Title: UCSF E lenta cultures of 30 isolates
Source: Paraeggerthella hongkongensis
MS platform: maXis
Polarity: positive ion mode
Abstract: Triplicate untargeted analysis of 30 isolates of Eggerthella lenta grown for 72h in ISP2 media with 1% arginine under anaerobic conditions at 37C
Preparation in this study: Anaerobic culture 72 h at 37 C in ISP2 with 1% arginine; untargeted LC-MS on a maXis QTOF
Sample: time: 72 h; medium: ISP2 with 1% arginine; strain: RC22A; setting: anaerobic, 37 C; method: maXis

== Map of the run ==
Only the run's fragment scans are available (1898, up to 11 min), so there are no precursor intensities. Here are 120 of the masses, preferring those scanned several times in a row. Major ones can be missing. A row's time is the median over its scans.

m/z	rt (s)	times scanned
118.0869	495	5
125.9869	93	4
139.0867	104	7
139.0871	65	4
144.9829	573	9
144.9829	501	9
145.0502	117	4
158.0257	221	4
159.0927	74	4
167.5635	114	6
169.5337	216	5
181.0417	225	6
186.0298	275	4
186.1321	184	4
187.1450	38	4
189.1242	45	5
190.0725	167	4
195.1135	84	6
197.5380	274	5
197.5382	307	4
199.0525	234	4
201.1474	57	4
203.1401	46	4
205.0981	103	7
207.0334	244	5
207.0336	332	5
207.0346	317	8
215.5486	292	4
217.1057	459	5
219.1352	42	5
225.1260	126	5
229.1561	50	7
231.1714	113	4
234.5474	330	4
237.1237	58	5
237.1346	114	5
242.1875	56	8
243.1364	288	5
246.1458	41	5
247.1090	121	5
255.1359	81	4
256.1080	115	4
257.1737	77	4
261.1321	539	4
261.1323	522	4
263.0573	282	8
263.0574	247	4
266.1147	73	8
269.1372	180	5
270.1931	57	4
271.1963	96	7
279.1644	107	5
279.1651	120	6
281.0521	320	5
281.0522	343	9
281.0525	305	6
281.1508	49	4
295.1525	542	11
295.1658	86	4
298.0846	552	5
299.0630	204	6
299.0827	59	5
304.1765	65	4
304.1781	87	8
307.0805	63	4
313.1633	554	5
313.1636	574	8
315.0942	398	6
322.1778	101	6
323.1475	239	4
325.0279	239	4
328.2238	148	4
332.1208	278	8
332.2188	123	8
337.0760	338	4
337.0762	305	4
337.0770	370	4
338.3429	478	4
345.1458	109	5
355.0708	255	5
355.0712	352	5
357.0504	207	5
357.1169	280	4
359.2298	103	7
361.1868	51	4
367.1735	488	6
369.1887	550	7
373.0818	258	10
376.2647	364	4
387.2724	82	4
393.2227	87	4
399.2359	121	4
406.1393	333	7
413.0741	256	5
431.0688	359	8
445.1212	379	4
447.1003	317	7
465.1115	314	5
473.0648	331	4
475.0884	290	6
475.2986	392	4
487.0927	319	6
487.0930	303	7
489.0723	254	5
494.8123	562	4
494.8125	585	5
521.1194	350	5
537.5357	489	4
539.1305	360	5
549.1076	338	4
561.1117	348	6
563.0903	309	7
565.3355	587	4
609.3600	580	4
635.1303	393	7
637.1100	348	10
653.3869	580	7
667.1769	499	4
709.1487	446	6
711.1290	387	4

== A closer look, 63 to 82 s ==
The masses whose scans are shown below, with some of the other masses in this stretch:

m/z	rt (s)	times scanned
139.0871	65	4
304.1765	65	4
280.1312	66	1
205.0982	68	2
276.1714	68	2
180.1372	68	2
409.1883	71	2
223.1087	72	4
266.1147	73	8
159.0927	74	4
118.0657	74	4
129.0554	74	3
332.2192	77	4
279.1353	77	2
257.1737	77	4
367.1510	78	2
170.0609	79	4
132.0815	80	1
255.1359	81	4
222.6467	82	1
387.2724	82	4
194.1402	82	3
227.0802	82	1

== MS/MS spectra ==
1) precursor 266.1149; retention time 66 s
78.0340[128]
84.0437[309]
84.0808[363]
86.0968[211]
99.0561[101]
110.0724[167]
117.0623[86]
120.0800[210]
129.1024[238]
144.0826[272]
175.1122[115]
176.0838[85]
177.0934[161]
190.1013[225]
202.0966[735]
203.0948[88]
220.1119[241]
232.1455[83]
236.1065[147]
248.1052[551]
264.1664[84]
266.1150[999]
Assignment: Ion C12H16N3O4+, likely [M+H]+ of C12H15N3O4; structure open. A better scan would help confirm this.
Annotated peaks:
- 266.1150 C12H16N3O4+ precursor
- 202.0966 C11H12N3O+ (CH2O2 + H2O lost)
- 176.0838 C11H12O2+•
- 129.1024 C6H13N2O+
- 120.0800 C8H10N+
- 110.0724 C5H8N3+
- 99.0561 C4H7N2O+
- 86.0968 C5H12N+
- 84.0808 C5H10N+
- 84.0437 C4H6NO+
- 78.0340 C5H4N+

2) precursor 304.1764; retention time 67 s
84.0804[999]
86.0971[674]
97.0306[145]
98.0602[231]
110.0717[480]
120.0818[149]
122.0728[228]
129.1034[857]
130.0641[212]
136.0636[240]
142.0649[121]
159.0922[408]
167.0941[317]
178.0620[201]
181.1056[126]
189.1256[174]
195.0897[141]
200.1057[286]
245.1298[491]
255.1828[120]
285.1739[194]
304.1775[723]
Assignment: Tentatively N=C(N)NCCCC1NC(=O)C(Cc2ccccc2)NC1=O or a related isomer (C15H21N5O2, [M+H]+). A better scan would help confirm this.
Annotated peaks:
- 304.1775 C15H22N5O2+ precursor
- 245.1298 C14H17N2O2+ (CH5N3 lost)
- 200.1057 C11H12N4+•
- 189.1256 C11H15N3+•
- 178.0620 C8H8N3O2+
- 159.0922 C10H11N2+
- 142.0649 C10H8N+
- 136.0636 C7H8N2O+•
- 129.1034 C6H13N2O+
- 122.0728 C8H10O+•
- 120.0818 C8H10N+
- 110.0717 C5H8N3+
- 98.0602 C5H8NO+
- 86.0971 C5H12N+
- 84.0804 C5H10N+

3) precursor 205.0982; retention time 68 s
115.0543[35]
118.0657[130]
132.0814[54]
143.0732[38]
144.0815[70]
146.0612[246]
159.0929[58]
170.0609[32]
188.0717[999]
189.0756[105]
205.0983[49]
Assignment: Level 2: Tryptophan | C11H12N2O2 | [M+H]+ | NC(Cc1c[nH]c2ccccc12)C(=O)O The isomer O=C(O)CNCc1c[nH]c2ccccc12 fits about as well.
Annotated peaks:
- 205.0983 C11H13N2O2+ precursor
- 188.0717 C11H10NO2+ (NH3 lost)
- 170.0609 C11H8NO+ (H2O + NH3 lost)
- 159.0929 C10H11N2+ (CH2O2 lost)
- 146.0612 C9H8NO+ (C2H5NO lost)
- 144.0815 C10H10N+ (CH3NO2 lost)
- 132.0814 C9H10N+ (C2H3NO2 lost)
- 118.0657 C8H8N+ (C3H5NO2 lost)
- 115.0543 C9H7+ (C2H6N2O2 lost)

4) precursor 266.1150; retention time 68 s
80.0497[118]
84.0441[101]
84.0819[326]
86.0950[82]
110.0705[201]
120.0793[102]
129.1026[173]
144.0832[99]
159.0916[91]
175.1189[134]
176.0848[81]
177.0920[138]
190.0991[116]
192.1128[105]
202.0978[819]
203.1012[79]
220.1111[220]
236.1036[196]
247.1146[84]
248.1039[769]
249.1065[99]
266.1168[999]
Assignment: Neutral losses: H2O to 248.1039, CH2O to 236.1036, CH2O2 + H2O to 202.0978. Candidate ion formulas, none certain: C12H16N3O4+, score 0.82. The first would be C12H15N3O4 as [M+H]+. Under C12H16N3O4+: peaks explained: 248.1039 C12H14N3O3+, 236.1036 C11H14N3O3+, 202.0978 C11H12N3O+, 192.1128 C10H14N3O+, 177.0920 C11H13O2+, 159.0916 C10H11N2+, 129.1026 C6H13N2O+, 110.0705 C5H8N3+, 84.0819 C5H10N+, 84.0441 C4H6NO+, 80.0497 C5H6N+. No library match.

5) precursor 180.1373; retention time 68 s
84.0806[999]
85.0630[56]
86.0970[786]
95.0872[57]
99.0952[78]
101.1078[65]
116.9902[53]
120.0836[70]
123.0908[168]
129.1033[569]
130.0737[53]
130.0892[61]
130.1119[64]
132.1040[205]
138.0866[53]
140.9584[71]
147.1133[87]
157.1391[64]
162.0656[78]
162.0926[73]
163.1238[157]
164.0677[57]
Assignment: Fragments with one fitting formula: 86.0970 C5H12N+, 84.0806 C5H10N+. Formula: undetermined. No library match.

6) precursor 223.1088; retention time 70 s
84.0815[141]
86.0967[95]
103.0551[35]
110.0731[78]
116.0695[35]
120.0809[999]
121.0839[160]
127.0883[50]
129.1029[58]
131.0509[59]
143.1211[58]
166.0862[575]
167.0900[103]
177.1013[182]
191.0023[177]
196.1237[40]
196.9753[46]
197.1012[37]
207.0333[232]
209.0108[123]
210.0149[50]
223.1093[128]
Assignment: Tentatively Glycyl-phenylalanine, NCC(=O)NC(Cc1ccccc1)C(=O)O or a related isomer (C11H14N2O3, [M+H]+). Likely class: Carboxylic acids and derivatives. A better scan would help confirm this.
Annotated peaks:
- 223.1093 C11H15N2O3+ precursor
- 166.0862 C9H12NO2+ (C2H3NO lost)
- 120.0809 C8H10N+
- 86.0967 C5H12N+
- 84.0815 C5H10N+

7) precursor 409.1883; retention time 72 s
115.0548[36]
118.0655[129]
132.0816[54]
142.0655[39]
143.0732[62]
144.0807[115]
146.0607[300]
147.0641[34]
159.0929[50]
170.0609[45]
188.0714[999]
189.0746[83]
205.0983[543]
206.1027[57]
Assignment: Appears at about the same time as scan 3, and together they fit one molecule, C11H12N2O2, as [M+H]+ there and [2M+H]+ here. That would make the ion C22H25N4O4+.
Annotated peaks:
- 205.0983 C11H13N2O2+
- 188.0714 C11H10NO2+
- 170.0609 C11H8NO+
- 159.0929 C10H11N2+
- 146.0607 C9H8NO+
- 144.0807 C10H10N+
- 132.0816 C9H10N+
- 118.0655 C8H8N+

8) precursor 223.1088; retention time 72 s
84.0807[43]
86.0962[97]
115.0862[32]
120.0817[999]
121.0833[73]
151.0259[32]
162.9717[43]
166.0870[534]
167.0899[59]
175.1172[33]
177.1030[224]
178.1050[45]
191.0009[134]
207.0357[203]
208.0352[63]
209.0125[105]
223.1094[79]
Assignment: Tentatively Glycyl-phenylalanine, NCC(=O)NC(Cc1ccccc1)C(=O)O or a related isomer (C11H14N2O3, [M+H]+). Likely class: Carboxylic acids and derivatives. A better scan would help confirm this.
Annotated peaks:
- 223.1094 C11H15N2O3+ precursor
- 177.1030 C10H13N2O+ (CH2O2 lost)
- 166.0870 C9H12NO2+ (C2H3NO lost)
- 120.0817 C8H10N+
- 86.0962 C5H12N+
- 84.0807 C5H10N+

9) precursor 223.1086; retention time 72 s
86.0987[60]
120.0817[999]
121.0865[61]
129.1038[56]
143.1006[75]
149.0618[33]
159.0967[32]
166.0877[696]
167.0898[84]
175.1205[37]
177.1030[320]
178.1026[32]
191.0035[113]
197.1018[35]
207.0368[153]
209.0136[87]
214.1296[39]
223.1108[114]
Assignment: Tentatively Glycyl-phenylalanine, NCC(=O)NC(Cc1ccccc1)C(=O)O or a related isomer (C11H14N2O3, [M+H]+). Likely class: Carboxylic acids and derivatives. A better scan would help confirm this.
Annotated peaks:
- 223.1108 C11H15N2O3+ precursor
- 177.1030 C10H13N2O+ (CH2O2 lost)
- 120.0817 C8H10N+

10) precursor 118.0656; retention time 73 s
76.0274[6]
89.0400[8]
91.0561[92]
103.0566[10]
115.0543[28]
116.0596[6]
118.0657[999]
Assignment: Composition C8H8N+; not identified further. A better scan would help confirm this.

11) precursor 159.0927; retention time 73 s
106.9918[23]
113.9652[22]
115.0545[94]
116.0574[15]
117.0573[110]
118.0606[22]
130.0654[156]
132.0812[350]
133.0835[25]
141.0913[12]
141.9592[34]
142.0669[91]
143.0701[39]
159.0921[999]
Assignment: Composition C10H11N2+; not identified further. A better scan would help confirm this.
Possible structures (probability):
- 1,2,3,4-tetrahydropyrrolo[2,3-b]indole, c1ccc2c3c([nH]c2c1)NCC3 as [M+H]+ (17%)
- 2-amino-1-(1H-indol-3-yl)ethanol, NCC(O)c1c[nH]c2ccccc12 as [M+H-H2O]+ (3%)
- none of these (80%)
Annotated peaks:
- 159.0921 C10H11N2+ precursor
- 132.0812 C9H10N+ (HCN lost)
- 130.0654 C9H8N+ (CH3N lost)
- 117.0573 C8H7N+•
- 115.0545 C9H7+ (CH4N2 lost)

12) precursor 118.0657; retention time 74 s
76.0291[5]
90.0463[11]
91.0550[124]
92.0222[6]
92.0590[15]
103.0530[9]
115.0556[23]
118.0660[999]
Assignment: Composition C8H8N+; not identified further. A better scan would help confirm this.
Annotated peaks:
- 118.0660 C8H8N+ precursor
- 91.0550 C7H7+ (HCN lost)

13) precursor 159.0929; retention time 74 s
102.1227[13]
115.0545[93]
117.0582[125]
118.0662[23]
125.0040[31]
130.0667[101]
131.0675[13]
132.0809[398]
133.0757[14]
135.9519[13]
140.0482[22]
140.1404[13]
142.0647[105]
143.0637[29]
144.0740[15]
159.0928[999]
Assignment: Ion C10H11N2+, likely [M+H]+ of C10H10N2; structure open. Likely class: Indoles and derivatives.
Possible structures for C10H10N2 [M+H]+ (probability):
- 1,2,3,4-tetrahydropyrrolo[2,3-b]indole, c1ccc2c3c([nH]c2c1)NCC3 (39%)
- 3-(aziridin-2-yl)-1H-indole, c1ccc2c(C3CN3)c[nH]c2c1 (10%)
- 2-(1H-indol-3-yl)ethanimine, N=CCc1c[nH]c2ccccc12 (6%)
- none of these (45%)
Annotated peaks:
- 159.0928 C10H11N2+ precursor
- 142.0647 C10H8N+ (NH3 lost)
- 132.0809 C9H10N+ (HCN lost)
- 118.0662 C8H8N+ (C2H3N lost)
- 117.0582 C8H7N+•
- 115.0545 C9H7+ (CH4N2 lost)

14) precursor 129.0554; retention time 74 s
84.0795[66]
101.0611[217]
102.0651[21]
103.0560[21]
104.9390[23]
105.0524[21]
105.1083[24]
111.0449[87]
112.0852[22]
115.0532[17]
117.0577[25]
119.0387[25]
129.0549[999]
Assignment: Neutral losses: H2O to 111.0449, CO to 101.0611. Fragments with one fitting formula: 111.0449 C6H7O2+. Formula: undetermined. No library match.

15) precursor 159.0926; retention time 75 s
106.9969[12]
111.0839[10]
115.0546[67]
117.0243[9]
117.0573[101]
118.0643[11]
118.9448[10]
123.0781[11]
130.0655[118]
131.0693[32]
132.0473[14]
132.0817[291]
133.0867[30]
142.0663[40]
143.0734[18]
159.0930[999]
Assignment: Ion C10H11N2+, likely [M+H]+ of C10H10N2; structure open. Likely class: Indoles and derivatives.
Possible structures for C10H10N2 [M+H]+ (probability):
- 1,2,3,4-tetrahydropyrrolo[2,3-b]indole, c1ccc2c3c([nH]c2c1)NCC3 (39%)
- 3-(aziridin-2-yl)-1H-indole, c1ccc2c(C3CN3)c[nH]c2c1 (10%)
- 2-(1H-indol-3-yl)ethanimine, N=CCc1c[nH]c2ccccc12 (6%)
- none of these (45%)
Annotated peaks:
- 159.0930 C10H11N2+ precursor
- 142.0663 C10H8N+ (NH3 lost)
- 132.0817 C9H10N+ (HCN lost)
- 130.0655 C9H8N+ (CH3N lost)
- 117.0573 C8H7N+•
- 115.0546 C9H7+ (CH4N2 lost)

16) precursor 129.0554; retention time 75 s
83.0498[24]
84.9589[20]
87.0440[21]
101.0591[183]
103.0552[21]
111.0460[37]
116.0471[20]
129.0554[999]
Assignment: Composition C6H9O3+; not identified further.
Annotated peaks:
- 129.0554 C6H9O3+ precursor
- 101.0591 C5H9O2+ (CO lost)
- 87.0440 C4H7O2+ (C2H2O lost)
- 83.0498 C5H7O+ (CH2O2 lost)

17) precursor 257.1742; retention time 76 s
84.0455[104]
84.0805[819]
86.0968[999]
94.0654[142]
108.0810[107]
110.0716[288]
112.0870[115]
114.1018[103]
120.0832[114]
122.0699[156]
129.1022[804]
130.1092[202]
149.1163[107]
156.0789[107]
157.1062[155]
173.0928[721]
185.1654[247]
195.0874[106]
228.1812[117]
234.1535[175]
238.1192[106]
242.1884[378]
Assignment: Fragments with one fitting formula: 114.1018 C5H12N3+, 108.0810 C7H10N+, 94.0654 C6H8N+, 86.0968 C5H12N+, 84.0805 C5H10N+. Formula: undetermined. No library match.

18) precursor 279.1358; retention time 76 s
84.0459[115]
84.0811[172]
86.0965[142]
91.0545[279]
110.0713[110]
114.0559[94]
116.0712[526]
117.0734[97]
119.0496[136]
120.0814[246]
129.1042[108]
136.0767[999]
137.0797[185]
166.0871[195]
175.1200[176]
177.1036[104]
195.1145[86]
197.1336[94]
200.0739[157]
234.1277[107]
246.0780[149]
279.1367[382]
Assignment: Ion C14H19N2O4+, likely [M+H]+ of C14H18N2O4; structure open.
Annotated peaks:
- 279.1367 C14H19N2O4+ precursor
- 177.1036 C10H13N2O+
- 166.0871 C9H12NO2+
- 136.0767 C8H10NO+
- 120.0814 C8H10N+
- 119.0496 C8H7O+
- 116.0712 C5H10NO2+
- 114.0559 C5H8NO2+
- 91.0545 C7H7+
- 86.0965 C5H12N+
- 84.0811 C5H10N+

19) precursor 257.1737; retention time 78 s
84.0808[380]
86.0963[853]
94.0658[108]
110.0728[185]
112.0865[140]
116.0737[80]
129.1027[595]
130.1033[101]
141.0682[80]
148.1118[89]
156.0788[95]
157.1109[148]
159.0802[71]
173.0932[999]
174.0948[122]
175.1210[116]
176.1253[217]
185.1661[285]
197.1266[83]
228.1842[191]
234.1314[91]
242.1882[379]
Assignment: Fragments with one fitting formula: 148.1118 C10H14N+, 112.0865 C5H10N3+, 94.0658 C6H8N+, 86.0963 C5H12N+, 84.0808 C5H10N+. Formula: undetermined. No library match.

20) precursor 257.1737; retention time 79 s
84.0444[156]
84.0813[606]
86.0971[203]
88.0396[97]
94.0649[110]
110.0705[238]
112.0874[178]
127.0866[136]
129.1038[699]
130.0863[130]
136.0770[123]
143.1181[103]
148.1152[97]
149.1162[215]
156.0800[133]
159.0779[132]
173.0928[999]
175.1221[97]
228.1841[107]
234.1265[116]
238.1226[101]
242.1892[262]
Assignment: Fragments with one fitting formula: 94.0649 C6H8N+, 86.0971 C5H12N+, 84.0813 C5H10N+. Formula: undetermined. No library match.

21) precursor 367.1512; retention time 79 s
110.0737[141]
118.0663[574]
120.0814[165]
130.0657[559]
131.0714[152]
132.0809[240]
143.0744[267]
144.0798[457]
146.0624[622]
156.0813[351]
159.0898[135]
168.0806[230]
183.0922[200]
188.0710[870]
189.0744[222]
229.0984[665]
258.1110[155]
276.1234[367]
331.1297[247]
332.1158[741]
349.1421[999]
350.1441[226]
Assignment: [M+H]+ of C17H22N2O7; probably 1-beta-D-Glucopyranosyl-L-tryptophan, NC(Cc1cn(C2OC(CO)C(O)C(O)C2O)c2ccccc12)C(=O)O or a near isomer.
Possible structures for C17H22N2O7 [M+H]+ (probability):
- 1-beta-D-Glucopyranosyl-L-tryptophan, NC(Cc1cn(C2OC(CO)C(O)C(O)C2O)c2ccccc12)C(=O)O (10%)
- Tryptophan 2-C-mannoside, NC(Cc1c(C2OC(CO)C(O)C(O)C2O)[nH]c2ccccc12)C(=O)O (10%)
- none of these (80%)
Annotated peaks:
- 349.1421 C17H21N2O6+ (H2O lost)
- 331.1297 C17H19N2O5+ (2 H2O lost)
- 276.1234 C15H18NO4+ (C2H5NO3 lost)
- 258.1110 C12H18O6+•
- 229.0984 C13H13N2O2+
- 188.0710 C11H10NO2+
- 183.0922 C12H11N2+
- 168.0806 C12H10N+
- 156.0813 C11H10N+
- 132.0809 C9H10N+
- 130.0657 C9H8N+
- 120.0814 C8H10N+
- 118.0663 C8H8N+

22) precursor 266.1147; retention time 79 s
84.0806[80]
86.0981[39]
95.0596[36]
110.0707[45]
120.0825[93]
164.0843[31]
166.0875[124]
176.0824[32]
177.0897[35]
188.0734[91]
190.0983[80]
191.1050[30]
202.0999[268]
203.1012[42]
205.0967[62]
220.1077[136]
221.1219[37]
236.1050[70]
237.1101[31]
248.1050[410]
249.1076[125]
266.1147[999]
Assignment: Ion C12H16N3O4+, likely [M+H]+ of C12H15N3O4; structure open.
Annotated peaks:
- 266.1147 C12H16N3O4+ precursor
- 248.1050 C12H14N3O3+ (H2O lost)
- 220.1077 C11H14N3O2+ (CH2O2 lost)
- 205.0967 C11H13N2O2+ (CH3NO2 lost)
- 190.0983 C10H12N3O+ (C2H4O3 lost)
- 176.0824 C9H10N3O+ (C3H6O3 lost)
- 166.0875 C9H12NO2+
- 110.0707 C5H8N3+
- 95.0596 C5H7N2+
- 84.0806 C5H10N+

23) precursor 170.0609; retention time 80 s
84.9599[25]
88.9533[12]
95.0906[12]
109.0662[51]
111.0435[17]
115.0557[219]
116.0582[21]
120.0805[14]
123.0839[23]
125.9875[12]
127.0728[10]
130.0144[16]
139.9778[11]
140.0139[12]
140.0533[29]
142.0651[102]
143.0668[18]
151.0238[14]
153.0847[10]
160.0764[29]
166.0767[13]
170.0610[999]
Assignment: Composition C11H8NO+; not identified further. A better scan would help confirm this.

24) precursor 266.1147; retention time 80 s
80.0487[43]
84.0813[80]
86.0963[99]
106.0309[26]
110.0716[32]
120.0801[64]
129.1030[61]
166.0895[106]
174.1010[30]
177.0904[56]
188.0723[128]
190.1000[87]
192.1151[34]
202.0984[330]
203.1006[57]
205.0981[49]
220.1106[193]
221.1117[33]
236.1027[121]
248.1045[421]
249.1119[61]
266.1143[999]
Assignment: Ion C12H16N3O4+, likely [M+H]+ of C12H15N3O4; structure open.
Annotated peaks:
- 266.1143 C12H16N3O4+ precursor
- 249.1119 C12H15N3O3+•
- 248.1045 C12H14N3O3+ (H2O lost)
- 236.1027 C11H14N3O3+ (CH2O lost)
- 205.0981 C11H13N2O2+ (CH3NO2 lost)
- 202.0984 C11H12N3O+ (CH2O2 + H2O lost)
- 129.1030 C6H13N2O+
- 120.0801 C8H10N+
- 110.0716 C5H8N3+
- 86.0963 C5H12N+
- 84.0813 C5H10N+
- 80.0487 C5H6N+

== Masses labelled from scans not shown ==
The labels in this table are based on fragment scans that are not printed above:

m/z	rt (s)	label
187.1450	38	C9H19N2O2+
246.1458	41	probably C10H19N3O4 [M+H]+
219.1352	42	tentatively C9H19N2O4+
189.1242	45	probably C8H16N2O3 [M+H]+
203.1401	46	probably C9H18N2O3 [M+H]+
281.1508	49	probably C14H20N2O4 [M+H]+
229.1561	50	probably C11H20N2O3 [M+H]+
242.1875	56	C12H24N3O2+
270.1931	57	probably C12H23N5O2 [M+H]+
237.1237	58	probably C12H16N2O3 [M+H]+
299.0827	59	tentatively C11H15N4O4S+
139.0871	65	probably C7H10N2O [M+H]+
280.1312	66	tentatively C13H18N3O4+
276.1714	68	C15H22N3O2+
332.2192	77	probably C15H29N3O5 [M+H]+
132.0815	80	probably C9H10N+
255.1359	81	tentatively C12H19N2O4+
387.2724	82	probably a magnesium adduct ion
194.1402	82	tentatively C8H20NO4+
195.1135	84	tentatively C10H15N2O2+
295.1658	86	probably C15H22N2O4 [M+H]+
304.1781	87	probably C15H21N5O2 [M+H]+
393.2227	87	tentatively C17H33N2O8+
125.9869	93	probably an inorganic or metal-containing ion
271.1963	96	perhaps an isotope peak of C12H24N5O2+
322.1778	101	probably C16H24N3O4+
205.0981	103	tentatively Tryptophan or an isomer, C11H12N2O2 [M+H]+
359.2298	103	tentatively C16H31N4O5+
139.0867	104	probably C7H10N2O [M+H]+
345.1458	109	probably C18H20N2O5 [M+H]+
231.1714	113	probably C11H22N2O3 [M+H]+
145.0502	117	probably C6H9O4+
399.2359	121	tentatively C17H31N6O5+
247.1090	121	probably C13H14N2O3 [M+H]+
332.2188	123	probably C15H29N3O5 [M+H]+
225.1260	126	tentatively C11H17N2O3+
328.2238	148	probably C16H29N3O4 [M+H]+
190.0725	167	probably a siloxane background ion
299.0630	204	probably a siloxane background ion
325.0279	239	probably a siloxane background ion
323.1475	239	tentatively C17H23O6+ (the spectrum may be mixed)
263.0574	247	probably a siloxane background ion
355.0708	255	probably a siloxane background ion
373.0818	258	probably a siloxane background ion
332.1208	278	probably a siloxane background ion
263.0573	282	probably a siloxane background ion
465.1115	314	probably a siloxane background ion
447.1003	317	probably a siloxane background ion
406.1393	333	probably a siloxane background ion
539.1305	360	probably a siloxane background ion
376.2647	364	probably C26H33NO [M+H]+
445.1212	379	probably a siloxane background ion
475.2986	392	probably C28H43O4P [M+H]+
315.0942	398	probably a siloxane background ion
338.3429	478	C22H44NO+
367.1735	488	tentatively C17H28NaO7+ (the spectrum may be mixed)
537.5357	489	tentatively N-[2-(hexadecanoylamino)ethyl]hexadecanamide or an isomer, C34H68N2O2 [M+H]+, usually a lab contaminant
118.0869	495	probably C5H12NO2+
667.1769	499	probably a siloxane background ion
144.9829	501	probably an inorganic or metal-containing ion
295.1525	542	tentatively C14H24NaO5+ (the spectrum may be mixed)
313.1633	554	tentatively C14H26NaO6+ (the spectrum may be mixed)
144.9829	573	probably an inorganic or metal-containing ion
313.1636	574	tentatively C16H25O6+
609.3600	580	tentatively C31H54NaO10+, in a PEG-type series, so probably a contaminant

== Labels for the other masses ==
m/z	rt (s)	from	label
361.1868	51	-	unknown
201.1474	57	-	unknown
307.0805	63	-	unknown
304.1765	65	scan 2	tentatively N=C(N)NCCCC1NC(=O)C(Cc2ccccc2)NC1=O or an isomer, C15H21N5O2 [M+H]+
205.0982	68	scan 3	putatively Tryptophan or an isomer, C11H12N2O2 [M+H]+
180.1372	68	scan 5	unknown
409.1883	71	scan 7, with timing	probably [2M+H]+ of the molecule that gives 205.0982 (putatively Tryptophan or an isomer)
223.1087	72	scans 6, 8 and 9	tentatively Glycyl-phenylalanine or an isomer, C11H14N2O3 [M+H]+
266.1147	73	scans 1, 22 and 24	probably C12H15N3O4 [M+H]+
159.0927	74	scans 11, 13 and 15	probably C10H10N2 [M+H]+
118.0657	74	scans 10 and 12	probably C8H8N+
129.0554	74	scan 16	C6H9O3+
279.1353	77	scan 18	probably C14H18N2O4 [M+H]+
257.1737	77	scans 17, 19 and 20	unknown
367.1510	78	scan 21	likely 1-beta-D-Glucopyranosyl-L-tryptophan or an isomer, C17H22N2O7 [M+H]+
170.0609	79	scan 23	probably C11H8NO+
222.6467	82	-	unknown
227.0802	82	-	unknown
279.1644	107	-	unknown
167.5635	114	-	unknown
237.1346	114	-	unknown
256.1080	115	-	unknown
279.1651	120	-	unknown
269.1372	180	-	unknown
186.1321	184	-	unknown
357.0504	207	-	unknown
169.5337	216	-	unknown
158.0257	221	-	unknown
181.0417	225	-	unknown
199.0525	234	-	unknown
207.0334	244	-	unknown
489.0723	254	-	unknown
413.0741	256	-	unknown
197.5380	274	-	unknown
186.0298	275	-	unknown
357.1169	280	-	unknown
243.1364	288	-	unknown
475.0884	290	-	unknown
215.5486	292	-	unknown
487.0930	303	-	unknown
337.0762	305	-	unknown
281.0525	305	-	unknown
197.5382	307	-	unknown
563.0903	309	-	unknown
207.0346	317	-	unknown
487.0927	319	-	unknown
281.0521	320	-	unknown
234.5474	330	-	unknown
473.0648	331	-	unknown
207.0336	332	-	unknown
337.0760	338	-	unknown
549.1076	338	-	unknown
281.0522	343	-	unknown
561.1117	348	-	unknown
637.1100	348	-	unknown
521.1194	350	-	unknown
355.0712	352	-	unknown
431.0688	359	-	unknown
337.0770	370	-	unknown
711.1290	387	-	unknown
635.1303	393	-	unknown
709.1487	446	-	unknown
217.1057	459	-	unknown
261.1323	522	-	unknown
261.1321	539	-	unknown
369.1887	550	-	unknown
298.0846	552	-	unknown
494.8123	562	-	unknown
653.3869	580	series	likely an ethoxylated polymer, one of a series 44.026 Da apart in neutral mass
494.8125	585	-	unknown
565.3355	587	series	likely an ethoxylated polymer, one of a series 44.026 Da apart in neutral mass

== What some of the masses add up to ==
- At 68 s, 2 masses probably come from one molecule, putatively Tryptophan or an isomer (C11H12N2O2): 205.0982 [M+H]+ and 409.1883 [2M+H]+.